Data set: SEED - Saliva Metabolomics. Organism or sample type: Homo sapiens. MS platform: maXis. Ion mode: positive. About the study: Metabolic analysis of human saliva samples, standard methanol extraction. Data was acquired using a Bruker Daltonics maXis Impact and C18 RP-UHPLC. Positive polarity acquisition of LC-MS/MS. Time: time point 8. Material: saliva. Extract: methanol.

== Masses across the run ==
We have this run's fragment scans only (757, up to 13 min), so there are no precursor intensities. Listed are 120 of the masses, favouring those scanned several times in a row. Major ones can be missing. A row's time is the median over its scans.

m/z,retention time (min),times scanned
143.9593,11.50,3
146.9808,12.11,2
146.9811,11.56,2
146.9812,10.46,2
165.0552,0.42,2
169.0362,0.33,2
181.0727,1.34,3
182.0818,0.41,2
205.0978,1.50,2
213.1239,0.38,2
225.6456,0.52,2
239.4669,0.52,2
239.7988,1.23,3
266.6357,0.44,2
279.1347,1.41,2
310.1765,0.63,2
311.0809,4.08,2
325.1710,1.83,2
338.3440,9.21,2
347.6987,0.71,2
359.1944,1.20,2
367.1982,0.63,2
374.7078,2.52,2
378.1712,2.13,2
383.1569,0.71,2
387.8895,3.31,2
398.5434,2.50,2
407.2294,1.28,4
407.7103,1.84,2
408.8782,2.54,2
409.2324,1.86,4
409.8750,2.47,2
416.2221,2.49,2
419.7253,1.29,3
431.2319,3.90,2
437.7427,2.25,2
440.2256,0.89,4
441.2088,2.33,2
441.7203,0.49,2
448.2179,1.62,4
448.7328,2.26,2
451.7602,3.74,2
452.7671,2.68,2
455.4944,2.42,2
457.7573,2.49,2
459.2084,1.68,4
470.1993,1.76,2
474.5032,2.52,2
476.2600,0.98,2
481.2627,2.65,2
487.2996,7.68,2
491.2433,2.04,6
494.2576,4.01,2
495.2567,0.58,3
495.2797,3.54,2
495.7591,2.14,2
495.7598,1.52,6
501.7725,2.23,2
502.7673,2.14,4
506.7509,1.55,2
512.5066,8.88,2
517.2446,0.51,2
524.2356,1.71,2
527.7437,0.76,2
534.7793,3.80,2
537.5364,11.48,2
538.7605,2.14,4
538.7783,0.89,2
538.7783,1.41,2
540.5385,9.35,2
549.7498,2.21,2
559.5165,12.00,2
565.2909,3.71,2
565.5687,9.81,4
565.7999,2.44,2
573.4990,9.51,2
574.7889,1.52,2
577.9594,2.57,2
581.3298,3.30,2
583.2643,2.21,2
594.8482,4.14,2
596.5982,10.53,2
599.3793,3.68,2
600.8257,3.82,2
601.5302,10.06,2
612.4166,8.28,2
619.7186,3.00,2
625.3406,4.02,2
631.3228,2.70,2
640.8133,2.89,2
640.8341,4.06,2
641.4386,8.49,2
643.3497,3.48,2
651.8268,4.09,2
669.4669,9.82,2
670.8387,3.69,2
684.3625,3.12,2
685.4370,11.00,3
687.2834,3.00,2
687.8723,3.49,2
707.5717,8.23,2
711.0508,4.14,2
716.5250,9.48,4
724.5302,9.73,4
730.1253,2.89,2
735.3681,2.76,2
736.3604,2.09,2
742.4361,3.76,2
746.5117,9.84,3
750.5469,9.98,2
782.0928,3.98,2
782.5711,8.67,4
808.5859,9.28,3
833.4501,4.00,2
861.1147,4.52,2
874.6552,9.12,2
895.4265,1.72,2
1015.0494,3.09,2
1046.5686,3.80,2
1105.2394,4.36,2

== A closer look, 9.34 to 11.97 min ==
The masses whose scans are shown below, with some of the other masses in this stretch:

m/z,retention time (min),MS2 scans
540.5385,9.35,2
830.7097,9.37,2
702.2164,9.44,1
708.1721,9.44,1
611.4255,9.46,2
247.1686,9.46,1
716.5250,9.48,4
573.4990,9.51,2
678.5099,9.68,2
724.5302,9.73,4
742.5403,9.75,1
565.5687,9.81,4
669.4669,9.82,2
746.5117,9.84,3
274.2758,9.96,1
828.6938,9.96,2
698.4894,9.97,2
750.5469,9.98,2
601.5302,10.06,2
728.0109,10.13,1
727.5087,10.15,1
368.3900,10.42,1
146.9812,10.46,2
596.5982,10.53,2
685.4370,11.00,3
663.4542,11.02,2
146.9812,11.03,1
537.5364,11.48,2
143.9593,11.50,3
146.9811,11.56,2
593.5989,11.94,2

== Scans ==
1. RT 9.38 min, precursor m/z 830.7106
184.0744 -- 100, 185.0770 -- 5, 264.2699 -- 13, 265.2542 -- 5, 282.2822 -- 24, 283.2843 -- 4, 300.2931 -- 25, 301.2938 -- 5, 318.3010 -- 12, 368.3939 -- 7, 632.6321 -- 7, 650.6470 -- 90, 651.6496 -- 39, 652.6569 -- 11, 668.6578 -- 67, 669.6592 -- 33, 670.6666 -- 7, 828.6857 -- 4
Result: Precursor loses C6H10O5 to 668.6578, C6H12O6 to 650.6470.

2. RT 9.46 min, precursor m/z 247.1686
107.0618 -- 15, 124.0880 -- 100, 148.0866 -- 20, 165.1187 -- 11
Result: Ion formula probably C12H19N6+. Confidence 0.74.
Peaks:
- 148.0866: C8H10N3+ (C4H9N3 lost)
- 124.0880: C6H10N3+
- 107.0618: C6H7N2+

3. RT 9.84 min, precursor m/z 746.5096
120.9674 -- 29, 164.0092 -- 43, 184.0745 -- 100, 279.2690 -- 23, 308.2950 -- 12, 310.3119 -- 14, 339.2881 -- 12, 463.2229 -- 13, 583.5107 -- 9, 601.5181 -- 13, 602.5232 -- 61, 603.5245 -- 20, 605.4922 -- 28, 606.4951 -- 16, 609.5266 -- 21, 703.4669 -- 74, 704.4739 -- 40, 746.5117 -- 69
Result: Ion formula probably C41H74NNaO7P+. Confidence 0.77. Likely class: Glycerophospholipids.
Peaks:
- 746.5117: precursor
- 704.4739: C39H70NaO7P+•
- 703.4669: C39H69NaO7P+ (C2H5N lost)
- 609.5266: C39H70NaO3+
- 606.4951: C40H64NO3+
- 605.4922: C39H66NaO3+
- 463.2229: C23H37NaO6P+
- 339.2881: C19H40NaO3+
- 310.3119: C20H40NO+
- 164.0092: C2H8NNaO4P+

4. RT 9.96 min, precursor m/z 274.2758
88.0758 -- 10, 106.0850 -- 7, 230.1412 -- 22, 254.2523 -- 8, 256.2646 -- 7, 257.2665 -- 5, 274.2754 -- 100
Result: Ion C16H36NO2+, likely [M+H]+ of C16H35NO2; structure open.

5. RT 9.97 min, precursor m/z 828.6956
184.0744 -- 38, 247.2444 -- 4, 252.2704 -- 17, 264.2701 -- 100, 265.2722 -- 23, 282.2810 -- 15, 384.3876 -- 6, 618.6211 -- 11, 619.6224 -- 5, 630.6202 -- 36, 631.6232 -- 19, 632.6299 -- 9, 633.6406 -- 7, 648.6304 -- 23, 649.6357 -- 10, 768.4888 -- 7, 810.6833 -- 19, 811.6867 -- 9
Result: Precursor loses H2O to 810.6833, C6H12O6 to 648.6304.

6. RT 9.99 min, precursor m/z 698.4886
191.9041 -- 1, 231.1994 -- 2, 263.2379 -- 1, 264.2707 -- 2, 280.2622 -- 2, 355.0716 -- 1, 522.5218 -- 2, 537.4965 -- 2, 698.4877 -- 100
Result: Ion formula probably C38H68NO10+.

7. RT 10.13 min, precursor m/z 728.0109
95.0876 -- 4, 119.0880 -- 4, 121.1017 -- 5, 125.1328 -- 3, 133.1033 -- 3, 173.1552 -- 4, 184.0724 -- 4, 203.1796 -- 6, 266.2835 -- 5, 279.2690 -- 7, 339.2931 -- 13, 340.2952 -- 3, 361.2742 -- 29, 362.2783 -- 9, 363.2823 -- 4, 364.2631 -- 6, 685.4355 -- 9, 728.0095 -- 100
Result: Fragments with one fitting formula: 173.1552 C10H21O2+, 125.1328 C9H17+, 121.1017 C9H13+.

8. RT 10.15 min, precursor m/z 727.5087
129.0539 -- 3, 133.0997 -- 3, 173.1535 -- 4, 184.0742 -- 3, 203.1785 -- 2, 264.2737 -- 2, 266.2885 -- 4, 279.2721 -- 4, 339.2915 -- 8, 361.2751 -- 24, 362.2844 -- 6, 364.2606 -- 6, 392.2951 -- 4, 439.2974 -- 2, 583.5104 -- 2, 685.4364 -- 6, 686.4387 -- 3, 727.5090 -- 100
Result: Unknown.

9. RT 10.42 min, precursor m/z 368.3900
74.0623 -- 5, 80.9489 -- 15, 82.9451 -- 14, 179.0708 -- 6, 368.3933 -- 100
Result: Ion formula probably C24H50NO+. This scan alone may not settle the call.

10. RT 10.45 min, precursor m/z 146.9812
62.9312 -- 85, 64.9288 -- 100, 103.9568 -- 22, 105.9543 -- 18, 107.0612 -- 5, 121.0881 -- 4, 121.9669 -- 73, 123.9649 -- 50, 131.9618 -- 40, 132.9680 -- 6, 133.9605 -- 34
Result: Likely inorganic or metal-containing ion. Confidence 0.80.

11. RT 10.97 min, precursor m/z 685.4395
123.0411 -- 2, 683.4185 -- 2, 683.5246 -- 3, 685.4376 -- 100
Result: Ion formula probably C42H63NaO4P+. Another ion of the same compound would help confirm this.

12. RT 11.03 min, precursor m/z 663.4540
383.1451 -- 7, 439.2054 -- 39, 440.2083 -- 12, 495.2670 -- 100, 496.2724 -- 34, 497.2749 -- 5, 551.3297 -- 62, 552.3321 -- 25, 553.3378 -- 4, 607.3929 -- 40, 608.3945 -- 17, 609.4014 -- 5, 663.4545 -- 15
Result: [M+H]+ of Tris(2,4-di-tert-butylphenyl)phosphate (C42H63O4P); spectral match. CC(C)(C)c1ccc(OP(=O)(Oc2ccc(C(C)(C)C)cc2C(C)(C)C)Oc2ccc(C(C)(C)C)cc2C(C)(C)C)c(C(C)(C)C)c1. Class: Organic acids and derivatives > Organic phosphoric acids and derivatives.
Peaks:
- 663.4545: precursor
- 607.3929: C38H56O4P+ (C4H8 lost)
- 551.3297: C34H48O4P+
- 495.2670: C30H40O4P+
- 439.2054: C26H32O4P+
- 383.1451: C22H24O4P+

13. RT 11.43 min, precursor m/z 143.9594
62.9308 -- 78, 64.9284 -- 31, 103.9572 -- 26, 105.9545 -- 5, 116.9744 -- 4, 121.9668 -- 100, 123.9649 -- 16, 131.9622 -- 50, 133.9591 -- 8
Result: Likely inorganic or metal-containing ion. Confidence 0.80.

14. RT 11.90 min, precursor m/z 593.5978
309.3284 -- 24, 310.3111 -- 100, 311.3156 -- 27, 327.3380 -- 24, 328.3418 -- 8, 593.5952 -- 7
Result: Likely CCCCCCCCCCCCCCCCCC(=O)NCCNC(=O)CCCCCCCCCCCCCCCCC or a close isomer (C38H76N2O2, [M+H]+). Confidence 0.75. Likely class: Fatty Acyls.
Peaks:
- 593.5952: precursor
- 327.3380: C20H43N2O+
- 310.3111: C20H40NO+
- 309.3284: C20H41N2+

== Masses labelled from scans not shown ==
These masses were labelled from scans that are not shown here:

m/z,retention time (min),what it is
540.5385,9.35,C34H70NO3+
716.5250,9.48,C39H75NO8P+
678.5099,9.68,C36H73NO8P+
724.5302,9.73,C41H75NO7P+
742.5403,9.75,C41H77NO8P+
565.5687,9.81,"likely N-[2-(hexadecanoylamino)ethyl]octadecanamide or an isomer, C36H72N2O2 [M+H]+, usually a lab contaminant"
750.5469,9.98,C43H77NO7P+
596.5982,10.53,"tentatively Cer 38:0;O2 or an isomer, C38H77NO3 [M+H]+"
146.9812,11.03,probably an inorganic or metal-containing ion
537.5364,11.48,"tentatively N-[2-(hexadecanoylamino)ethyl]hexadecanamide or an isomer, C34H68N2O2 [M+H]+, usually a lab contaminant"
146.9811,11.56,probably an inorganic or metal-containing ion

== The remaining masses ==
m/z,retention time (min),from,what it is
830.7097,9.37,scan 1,no label
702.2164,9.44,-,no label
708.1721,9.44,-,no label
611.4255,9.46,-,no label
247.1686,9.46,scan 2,tentatively C12H19N6+
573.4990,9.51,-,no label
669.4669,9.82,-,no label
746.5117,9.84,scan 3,tentatively C41H74NNaO7P+
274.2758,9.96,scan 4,probably C16H35NO2 [M+H]+
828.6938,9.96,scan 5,no label
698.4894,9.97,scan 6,tentatively C38H68NO10+
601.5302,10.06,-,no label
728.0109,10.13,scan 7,no label
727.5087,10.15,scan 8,no label
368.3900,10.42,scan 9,tentatively C24H50NO+
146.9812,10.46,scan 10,probably an inorganic or metal-containing ion
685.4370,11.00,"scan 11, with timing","probably [M+Na]+ of the molecule that gives 663.4542 (putatively Tris(2,4-di-tert-butylphenyl)phosphate), usually a lab contaminant"
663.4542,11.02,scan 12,"putatively Tris(2,4-di-tert-butylphenyl)phosphate, C42H63O4P [M+H]+, usually a lab contaminant"
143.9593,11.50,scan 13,probably an inorganic or metal-containing ion
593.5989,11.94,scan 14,"likely CCCCCCCCCCCCCCCCCC(=O)NCCNC(=O)CCCCCCCCCCCCCCCCC or an isomer, C38H76N2O2 [M+H]+, usually a lab contaminant"

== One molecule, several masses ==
- At 11.02 min, 2 masses probably come from one molecule, putatively Tris(2,4-di-tert-butylphenyl)phosphate (C42H63O4P), usually a lab contaminant: 663.4542 [M+H]+ and 685.4370 [M+Na]+.